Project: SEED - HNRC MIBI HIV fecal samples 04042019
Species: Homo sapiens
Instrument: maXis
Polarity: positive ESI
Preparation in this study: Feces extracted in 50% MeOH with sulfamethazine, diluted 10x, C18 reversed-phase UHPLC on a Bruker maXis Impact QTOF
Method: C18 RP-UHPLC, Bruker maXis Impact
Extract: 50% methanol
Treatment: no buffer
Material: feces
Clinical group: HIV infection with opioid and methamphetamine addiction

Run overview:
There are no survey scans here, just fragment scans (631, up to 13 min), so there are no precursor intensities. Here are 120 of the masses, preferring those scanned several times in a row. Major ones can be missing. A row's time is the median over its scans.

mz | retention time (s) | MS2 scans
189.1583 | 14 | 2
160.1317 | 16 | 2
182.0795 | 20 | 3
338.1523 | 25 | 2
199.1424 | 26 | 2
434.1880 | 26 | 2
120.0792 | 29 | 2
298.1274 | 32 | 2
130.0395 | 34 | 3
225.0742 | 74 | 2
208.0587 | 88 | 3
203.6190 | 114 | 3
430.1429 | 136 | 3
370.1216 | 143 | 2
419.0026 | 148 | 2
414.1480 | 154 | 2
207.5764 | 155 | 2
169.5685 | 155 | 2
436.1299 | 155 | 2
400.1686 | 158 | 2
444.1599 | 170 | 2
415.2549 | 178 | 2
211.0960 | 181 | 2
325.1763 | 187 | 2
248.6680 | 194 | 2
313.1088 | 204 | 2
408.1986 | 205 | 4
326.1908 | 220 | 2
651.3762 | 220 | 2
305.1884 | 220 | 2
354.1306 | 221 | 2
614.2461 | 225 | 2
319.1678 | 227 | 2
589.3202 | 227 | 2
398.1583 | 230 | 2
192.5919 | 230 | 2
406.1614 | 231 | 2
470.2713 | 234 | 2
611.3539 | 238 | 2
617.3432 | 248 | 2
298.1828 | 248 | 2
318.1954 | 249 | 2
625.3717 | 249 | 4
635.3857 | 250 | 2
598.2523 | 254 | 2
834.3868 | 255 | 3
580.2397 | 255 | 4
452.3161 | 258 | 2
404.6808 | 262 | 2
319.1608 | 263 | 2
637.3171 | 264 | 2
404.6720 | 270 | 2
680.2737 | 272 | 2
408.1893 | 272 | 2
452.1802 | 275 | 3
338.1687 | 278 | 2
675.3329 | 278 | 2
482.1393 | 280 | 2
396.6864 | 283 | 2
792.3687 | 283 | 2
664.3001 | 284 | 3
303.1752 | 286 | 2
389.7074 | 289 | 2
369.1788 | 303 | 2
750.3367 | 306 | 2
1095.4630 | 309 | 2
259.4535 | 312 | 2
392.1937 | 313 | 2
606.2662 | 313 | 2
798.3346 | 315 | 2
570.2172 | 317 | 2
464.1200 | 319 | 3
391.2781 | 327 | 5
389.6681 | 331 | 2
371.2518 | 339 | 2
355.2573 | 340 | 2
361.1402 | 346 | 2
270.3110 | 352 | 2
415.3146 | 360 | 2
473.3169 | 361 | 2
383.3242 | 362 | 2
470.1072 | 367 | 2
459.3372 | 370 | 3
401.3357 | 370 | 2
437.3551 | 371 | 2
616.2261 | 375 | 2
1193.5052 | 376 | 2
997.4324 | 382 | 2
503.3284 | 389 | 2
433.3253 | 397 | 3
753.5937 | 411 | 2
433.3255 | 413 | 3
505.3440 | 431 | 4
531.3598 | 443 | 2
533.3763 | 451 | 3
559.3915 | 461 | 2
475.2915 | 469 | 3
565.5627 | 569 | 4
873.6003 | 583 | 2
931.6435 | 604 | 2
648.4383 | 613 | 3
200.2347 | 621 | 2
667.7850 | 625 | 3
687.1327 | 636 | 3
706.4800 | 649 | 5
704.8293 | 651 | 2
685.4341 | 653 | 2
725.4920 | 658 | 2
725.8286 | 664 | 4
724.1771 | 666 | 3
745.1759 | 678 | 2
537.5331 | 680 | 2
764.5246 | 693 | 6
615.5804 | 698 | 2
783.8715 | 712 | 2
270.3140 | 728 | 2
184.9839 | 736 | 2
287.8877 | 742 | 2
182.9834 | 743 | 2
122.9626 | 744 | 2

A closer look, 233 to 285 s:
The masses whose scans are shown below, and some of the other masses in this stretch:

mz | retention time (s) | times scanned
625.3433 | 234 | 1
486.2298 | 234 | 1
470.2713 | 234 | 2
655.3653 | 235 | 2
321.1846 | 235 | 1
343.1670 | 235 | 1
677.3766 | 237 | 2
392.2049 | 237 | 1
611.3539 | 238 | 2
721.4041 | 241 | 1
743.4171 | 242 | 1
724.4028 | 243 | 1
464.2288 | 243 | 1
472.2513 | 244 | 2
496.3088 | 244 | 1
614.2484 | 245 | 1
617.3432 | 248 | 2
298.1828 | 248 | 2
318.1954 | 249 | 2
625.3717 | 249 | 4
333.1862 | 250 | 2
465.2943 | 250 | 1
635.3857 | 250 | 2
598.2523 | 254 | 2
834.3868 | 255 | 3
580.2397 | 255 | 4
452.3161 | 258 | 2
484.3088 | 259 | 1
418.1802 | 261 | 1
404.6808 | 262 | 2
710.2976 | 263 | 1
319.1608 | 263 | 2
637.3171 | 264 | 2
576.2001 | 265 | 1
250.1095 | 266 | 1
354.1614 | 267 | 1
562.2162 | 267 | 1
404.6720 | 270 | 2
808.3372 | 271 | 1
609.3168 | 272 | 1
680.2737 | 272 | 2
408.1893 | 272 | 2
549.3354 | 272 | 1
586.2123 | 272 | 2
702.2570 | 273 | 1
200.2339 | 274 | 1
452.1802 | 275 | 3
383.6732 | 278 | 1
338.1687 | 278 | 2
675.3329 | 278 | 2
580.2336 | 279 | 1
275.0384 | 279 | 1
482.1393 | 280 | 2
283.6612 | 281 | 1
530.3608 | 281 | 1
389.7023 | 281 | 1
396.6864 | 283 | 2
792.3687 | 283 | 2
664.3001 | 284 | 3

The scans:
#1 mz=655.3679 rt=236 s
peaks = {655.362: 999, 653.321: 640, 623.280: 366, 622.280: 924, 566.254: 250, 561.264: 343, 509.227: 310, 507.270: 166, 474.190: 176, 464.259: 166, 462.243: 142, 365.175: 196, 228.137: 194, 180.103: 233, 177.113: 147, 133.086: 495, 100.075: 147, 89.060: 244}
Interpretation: By mass alone: 89.060 C4H9O2+. Often a marker: 89.060 (polyethylene glycol unit); isomers are possible.

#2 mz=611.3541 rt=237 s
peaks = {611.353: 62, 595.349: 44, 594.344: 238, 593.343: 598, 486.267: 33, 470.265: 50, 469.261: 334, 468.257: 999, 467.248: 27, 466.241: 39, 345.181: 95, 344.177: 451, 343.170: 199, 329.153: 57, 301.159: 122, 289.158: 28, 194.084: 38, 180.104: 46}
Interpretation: Mass differences fit H2O to 593.343.

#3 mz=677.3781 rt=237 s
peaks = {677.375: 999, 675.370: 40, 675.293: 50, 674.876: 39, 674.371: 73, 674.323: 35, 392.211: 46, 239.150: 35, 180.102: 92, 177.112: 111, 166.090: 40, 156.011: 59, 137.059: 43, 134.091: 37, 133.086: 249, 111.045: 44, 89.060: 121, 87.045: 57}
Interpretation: By mass alone: 89.060 C4H9O2+, 87.045 C4H7O2+. Often a marker: 89.060 (polyethylene glycol unit); isomers are possible.

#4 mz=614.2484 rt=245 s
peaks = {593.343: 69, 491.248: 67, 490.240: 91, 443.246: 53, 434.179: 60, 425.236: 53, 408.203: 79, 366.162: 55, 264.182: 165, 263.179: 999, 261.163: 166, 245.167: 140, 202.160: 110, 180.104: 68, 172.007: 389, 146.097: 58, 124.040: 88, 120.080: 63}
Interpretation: By mass alone: 146.097 C10H12N+, 120.080 C8H10N+.

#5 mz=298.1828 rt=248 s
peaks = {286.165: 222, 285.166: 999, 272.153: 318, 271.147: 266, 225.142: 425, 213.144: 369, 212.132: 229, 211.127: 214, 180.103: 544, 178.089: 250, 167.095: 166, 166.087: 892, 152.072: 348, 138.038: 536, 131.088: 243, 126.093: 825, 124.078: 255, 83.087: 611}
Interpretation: By mass alone: 83.087 C6H11+.

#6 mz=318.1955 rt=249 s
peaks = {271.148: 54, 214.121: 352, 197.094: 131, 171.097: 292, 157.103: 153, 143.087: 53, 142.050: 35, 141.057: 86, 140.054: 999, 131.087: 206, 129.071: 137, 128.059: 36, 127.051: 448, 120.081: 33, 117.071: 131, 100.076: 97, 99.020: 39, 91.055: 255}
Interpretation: By mass alone: 131.087 C10H11+, 129.071 C10H9+, 117.071 C9H9+, 91.055 C7H7+. Often a marker: 91.055 (benzyl or tropylium); isomers are possible.

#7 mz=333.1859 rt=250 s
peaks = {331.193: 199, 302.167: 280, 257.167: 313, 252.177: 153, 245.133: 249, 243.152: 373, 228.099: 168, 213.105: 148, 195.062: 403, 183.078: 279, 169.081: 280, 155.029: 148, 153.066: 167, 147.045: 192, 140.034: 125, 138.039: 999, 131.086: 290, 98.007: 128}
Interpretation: By mass alone: 131.086 C10H11+.

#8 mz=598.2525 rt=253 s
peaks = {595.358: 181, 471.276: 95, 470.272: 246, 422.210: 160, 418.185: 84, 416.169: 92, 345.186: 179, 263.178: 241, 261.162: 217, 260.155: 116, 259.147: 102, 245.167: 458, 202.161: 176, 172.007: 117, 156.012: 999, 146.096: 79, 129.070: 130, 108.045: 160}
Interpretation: By mass alone: 146.096 C10H12N+, 129.070 C10H9+.

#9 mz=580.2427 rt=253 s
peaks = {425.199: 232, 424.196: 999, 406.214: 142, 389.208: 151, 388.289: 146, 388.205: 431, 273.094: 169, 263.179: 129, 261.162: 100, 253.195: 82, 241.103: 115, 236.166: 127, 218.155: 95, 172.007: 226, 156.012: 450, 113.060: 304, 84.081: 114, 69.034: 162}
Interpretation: By mass alone: 84.081 C5H10N+.

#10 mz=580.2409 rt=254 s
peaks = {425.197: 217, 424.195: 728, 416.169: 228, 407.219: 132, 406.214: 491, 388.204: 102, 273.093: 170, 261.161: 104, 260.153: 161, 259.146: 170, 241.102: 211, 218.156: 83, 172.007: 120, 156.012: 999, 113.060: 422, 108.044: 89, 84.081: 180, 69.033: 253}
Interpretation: By mass alone: 84.081 C5H10N+. Often a marker: 84.081 (lysine or pipecolate immonium); isomers are possible.

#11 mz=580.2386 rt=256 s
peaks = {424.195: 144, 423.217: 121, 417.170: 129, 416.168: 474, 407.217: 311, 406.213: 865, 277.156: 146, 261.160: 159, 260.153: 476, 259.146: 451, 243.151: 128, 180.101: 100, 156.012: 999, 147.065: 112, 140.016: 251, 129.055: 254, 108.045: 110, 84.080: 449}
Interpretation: Ion formula probably C27H38N3O9S+. Estimated probability 0.55.
Peak formulas, by exact mass: 84.080 = C5H10N+; 108.045 = C6H6NO+; 129.055 = C6H9O3+; 140.016 = C6H6NOS+; 147.065 = C6H11O4+; 156.012 = C6H6NO2S+; 180.101 = C10H14NO2+; 261.160 = C15H21N2O2+
Candidates for C27H37N3O9S [M+H]+, with the chance of each: CC(C)(O)CN(CC(O)C(Cc1ccccc1)NC(=O)OC1COC2OCC(O)C12)S(=O)(=O)c1ccc(N)cc1 (in silico) (0.15); not listed (0.85)

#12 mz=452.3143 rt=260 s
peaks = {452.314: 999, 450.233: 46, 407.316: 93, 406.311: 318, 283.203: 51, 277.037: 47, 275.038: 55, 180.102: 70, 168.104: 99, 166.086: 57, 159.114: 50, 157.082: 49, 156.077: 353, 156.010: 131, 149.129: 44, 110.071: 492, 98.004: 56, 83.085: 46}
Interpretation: C24H42N3O5+; most likely C24H41N3O5 as [M+H]+. No structure assigned. A better scan would help confirm this. Estimated probability 0.89.
Peak formulas, by exact mass: 83.085 = C6H11+; 110.071 = C5H8N3+; 149.129 = C6H17N2O2+; 156.077 = C6H10N3O2+; 166.086 = C9H12NO2+; 180.102 = C10H14NO2+; 283.203 = C15H27N2O3+ loss of C9H15NO2; 452.314 = C24H42N3O5+ precursor
Candidates for C24H41N3O5 [M+H]+, with the chance of each: O=C(O)CCCCCCCCCCCCCCCCC(=O)NC(Cc1cnc[nH]1)C(=O)O (in silico) (0.11); O=C(CCCCCCCC1OC1CCCCCCCCO)NC(Cc1cnc[nH]1)C(=O)O (in silico) (0.04); not listed (0.85)

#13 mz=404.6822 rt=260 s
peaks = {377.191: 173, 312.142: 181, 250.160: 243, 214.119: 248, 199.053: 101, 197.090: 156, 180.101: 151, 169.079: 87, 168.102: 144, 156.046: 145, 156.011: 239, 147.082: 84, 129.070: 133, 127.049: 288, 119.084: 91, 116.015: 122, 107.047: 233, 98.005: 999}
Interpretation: By mass alone: 129.070 C10H9+.

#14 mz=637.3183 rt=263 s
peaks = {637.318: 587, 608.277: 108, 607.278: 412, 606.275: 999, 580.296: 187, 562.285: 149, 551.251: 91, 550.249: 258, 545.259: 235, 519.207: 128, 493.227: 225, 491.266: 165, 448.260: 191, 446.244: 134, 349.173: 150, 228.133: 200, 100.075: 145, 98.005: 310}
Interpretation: Likely CNC(=O)NC(CCN1CCOCC1)C(=O)NC(CCC(Cc1ccccc1)NC(=O)OCc1cncs1)Cc1ccccc1 (C33H44N6O5S, [M+H]+). Estimated probability 0.79. Class: Carboxylic acids and derivatives.
Peak formulas, by exact mass: 98.005 = C4H4NS+ from *Cc1cncs1; 100.075 = C5H10NO+ methylene-morpholinium; 228.133 = C10H18N3O3+ from *C(=O)C(CCN1CCOCC1)NC(=O)NC; 519.207 = C28H31N4O4S+ loss of C5H14N2O; 545.259 = C31H37N4O3S+ loss of C2H8N2O2; 550.249 = C29H36N5O4S+ loss of C4H9NO; 562.285 = C31H40N5O3S+ loss of C2H5NO2; 580.296 = C31H42N5O4S+ loss of C2H3NO; 606.275 = C32H40N5O5S+ loss of CH5N; 637.318 = C33H45N6O5S+ precursor
Candidates for C33H44N6O5S [M+H]+, with the chance of each: CNC(=O)NC(CCN1CCOCC1)C(=O)NC(CCC(Cc1ccccc1)NC(=O)OCc1cncs1)Cc1ccccc1 (0.79); not listed (0.21)

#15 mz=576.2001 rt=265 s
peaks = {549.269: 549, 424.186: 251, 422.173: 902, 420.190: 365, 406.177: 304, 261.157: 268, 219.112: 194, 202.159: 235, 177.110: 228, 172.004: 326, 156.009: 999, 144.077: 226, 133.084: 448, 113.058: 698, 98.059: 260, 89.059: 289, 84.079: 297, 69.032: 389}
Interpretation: By mass alone: 89.059 C4H9O2+, 84.079 C5H10N+. Often a marker: 89.059 (polyethylene glycol unit), 84.079 (lysine or pipecolate immonium); isomers are possible.

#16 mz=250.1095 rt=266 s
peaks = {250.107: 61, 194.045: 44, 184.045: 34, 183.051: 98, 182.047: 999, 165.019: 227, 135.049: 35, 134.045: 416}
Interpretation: Mass differences fit C5H8 to 182.047.

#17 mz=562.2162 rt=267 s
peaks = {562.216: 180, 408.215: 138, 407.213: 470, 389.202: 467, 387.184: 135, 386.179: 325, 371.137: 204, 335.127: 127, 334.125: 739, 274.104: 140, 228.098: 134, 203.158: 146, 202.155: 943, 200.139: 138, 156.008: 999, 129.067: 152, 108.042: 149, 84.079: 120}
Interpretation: [M+H]+ of C26H32FN5O6S; a weak lead is CC(C)CN(CC(O)C(Cc1ccccc1)NC(=O)Cn1cc(F)c(=O)[nH]c1=O)S(=O)(=O)c1ccc(N)cc1 or something close to it. A better scan would help confirm this. Estimated probability 0.51.
Peak formulas, by exact mass: 129.067 = C5H9N2O2+; 200.139 = C9H18N3O2+; 202.155 = C9H20N3O2+; 562.216 = C26H33FN5O6S+ precursor
Candidates for C26H32FN5O6S [M+H]+, with the chance of each: CC(C)CN(CC(O)C(Cc1ccccc1)NC(=O)Cn1cc(F)c(=O)[nH]c1=O)S(=O)(=O)c1ccc(N)cc1 (0.32); not listed (0.68)

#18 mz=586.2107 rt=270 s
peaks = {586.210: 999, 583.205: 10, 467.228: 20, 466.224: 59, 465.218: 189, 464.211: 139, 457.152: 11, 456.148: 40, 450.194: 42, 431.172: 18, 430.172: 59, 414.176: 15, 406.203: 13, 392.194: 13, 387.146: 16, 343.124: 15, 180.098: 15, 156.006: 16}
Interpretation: Formula candidates: C26H36NO14+, score 0.10.

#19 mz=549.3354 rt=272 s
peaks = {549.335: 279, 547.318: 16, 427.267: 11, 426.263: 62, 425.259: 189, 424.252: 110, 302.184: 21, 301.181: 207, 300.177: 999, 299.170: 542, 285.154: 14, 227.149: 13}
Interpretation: Formula candidates: C30H49N2O5S+, score 0.08.

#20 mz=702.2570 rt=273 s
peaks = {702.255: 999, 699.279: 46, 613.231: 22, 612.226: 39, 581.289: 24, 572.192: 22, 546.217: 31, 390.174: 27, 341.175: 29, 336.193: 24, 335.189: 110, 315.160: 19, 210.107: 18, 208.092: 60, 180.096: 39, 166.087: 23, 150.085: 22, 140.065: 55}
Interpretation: Formula candidates: C26H44N3O19+, score 0.13.

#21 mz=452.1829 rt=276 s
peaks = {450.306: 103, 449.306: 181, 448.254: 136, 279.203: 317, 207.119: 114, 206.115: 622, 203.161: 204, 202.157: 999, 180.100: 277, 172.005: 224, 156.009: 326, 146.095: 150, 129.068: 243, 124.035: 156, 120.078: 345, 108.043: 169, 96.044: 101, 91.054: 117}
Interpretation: Ion formula probably C21H30N3O6S+. A better scan would help confirm this. Estimated probability 0.54.
Peak formulas, by exact mass: 91.054 = C7H7+; 96.044 = C5H6NO+; 108.043 = C6H6NO+; 172.005 = C6H6NO3S+

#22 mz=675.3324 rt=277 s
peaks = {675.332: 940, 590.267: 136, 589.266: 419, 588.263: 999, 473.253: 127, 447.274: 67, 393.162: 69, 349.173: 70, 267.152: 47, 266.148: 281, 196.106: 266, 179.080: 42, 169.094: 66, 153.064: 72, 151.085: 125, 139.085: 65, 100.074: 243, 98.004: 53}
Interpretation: Ion formula probably C36H47N6O5S+. Estimated probability 0.66.
Peak formulas, by exact mass: 179.080 = C9H11N2O2+; 266.148 = C13H20N3O3+; 588.263 = C32H38N5O4S+ loss of C4H9NO; 675.332 = C36H47N6O5S+ precursor

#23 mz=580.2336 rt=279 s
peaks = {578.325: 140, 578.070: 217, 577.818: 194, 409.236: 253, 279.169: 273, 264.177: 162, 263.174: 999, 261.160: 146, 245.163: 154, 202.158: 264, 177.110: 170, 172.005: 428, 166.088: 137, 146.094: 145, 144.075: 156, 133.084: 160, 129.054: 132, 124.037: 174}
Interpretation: Unassigned.

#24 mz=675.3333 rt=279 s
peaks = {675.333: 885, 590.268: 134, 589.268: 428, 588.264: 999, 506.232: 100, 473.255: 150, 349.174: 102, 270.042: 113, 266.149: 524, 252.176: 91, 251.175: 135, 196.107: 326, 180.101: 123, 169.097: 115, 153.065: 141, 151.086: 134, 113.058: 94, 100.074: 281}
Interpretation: Ion formula probably C36H47N6O5S+. Estimated probability 0.66.
Peak formulas, by exact mass: 151.086 = C8H11N2O+; 169.097 = C8H13N2O2+; 180.101 = C10H14NO2+; 196.107 = C9H14N3O2+; 251.175 = C14H23N2O2+; 266.149 = C13H20N3O3+; 588.264 = C32H38N5O4S+ loss of C4H9NO; 675.333 = C36H47N6O5S+ precursor

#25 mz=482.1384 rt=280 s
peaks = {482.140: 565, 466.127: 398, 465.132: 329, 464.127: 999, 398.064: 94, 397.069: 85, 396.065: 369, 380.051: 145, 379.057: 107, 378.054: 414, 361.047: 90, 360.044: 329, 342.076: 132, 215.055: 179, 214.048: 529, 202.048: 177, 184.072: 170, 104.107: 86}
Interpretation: Mass differences fit H2O to 464.127. By mass alone: 104.107 C5H14NO+.

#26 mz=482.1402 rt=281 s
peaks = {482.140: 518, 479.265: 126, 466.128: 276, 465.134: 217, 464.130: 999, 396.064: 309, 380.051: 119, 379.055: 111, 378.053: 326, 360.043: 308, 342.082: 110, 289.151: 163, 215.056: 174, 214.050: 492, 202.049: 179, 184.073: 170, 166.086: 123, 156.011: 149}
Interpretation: Formula candidates: C20H24N3O11+, score 0.48; C26H22F2NO6+, score 0.17. Mass differences fit H2O to 464.130.

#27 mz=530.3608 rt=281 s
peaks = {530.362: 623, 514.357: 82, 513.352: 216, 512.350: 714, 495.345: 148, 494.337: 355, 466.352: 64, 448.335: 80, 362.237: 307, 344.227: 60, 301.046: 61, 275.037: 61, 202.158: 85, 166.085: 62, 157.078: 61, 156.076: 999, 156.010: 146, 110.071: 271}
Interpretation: [M+H]+ of C30H47N3O5; probably His-DCA, CC(CCC(=O)NC(Cc1cnc[nH]1)C(=O)O)C1CCC2C3CCC4CC(O)CCC4(C)C3CC(O)C12C or a near isomer. Estimated probability 0.71.
Peak formulas, by exact mass: 110.071 = C5H8N3+; 156.076 = C6H10N3O2+; 166.085 = C9H12NO2+; 202.158 = C14H20N+; 448.335 = C29H42N3O+; 494.337 = C30H44N3O3+ loss of 2 H2O; 512.350 = C30H46N3O4+ loss of H2O; 530.362 = C30H48N3O5+ precursor

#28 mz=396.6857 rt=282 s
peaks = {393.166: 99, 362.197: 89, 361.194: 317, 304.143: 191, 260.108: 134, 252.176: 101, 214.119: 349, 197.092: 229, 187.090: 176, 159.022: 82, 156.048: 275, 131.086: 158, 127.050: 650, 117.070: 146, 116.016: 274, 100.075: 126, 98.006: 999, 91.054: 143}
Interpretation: By mass alone: 131.086 C10H11+, 117.070 C9H9+.

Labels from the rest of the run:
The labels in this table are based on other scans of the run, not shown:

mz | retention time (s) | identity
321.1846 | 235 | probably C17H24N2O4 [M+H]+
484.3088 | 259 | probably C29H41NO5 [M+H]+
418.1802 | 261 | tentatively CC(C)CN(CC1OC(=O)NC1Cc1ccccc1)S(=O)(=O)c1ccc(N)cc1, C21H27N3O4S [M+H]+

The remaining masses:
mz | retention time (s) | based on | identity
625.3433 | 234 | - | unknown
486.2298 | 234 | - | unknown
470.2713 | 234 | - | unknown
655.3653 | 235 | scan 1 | unknown
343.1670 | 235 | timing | probably [M+Na]+ of the molecule that gives 321.1846 (C17H24N2O4)
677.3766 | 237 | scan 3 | unknown
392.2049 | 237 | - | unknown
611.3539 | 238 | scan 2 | unknown
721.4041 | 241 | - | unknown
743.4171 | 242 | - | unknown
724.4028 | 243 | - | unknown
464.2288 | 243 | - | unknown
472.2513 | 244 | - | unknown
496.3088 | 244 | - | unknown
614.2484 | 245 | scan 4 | unknown
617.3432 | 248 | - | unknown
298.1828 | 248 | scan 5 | unknown
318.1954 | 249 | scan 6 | unknown
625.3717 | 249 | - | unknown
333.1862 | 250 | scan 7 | unknown
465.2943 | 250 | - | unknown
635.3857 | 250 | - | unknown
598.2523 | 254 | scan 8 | unknown
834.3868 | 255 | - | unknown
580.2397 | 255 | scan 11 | tentatively C27H38N3O9S+
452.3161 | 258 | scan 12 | probably C24H41N3O5 [M+H]+
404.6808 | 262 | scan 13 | unknown
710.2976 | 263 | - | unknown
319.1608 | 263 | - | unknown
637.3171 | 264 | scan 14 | likely CNC(=O)NC(CCN1CCOCC1)C(=O)NC(CCC(Cc1ccccc1)NC(=O)OCc1cncs1)Cc1ccccc1, C33H44N6O5S [M+H]+
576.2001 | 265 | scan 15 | unknown
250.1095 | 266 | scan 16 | unknown
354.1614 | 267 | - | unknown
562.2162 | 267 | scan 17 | tentatively CC(C)CN(CC(O)C(Cc1ccccc1)NC(=O)Cn1cc(F)c(=O)[nH]c1=O)S(=O)(=O)c1ccc(N)cc1 or an isomer, C26H32FN5O6S [M+H]+
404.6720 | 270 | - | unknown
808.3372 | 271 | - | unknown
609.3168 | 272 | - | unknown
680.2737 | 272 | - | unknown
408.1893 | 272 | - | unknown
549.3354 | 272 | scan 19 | unknown
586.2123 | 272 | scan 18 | unknown
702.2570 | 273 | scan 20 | unknown
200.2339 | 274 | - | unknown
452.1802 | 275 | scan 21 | tentatively C21H30N3O6S+
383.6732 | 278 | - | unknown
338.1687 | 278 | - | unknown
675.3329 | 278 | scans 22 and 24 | tentatively C36H47N6O5S+
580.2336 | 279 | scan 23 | unknown
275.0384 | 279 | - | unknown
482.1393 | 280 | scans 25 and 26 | unknown
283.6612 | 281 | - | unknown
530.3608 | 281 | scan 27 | likely His-DCA or an isomer, C30H47N3O5 [M+H]+
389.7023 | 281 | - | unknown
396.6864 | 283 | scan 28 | unknown
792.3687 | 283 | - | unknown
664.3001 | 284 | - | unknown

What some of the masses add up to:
- At 235 s, 2 masses probably come from one molecule, C17H24N2O4: 321.1846 [M+H]+ and 343.1670 [M+Na]+.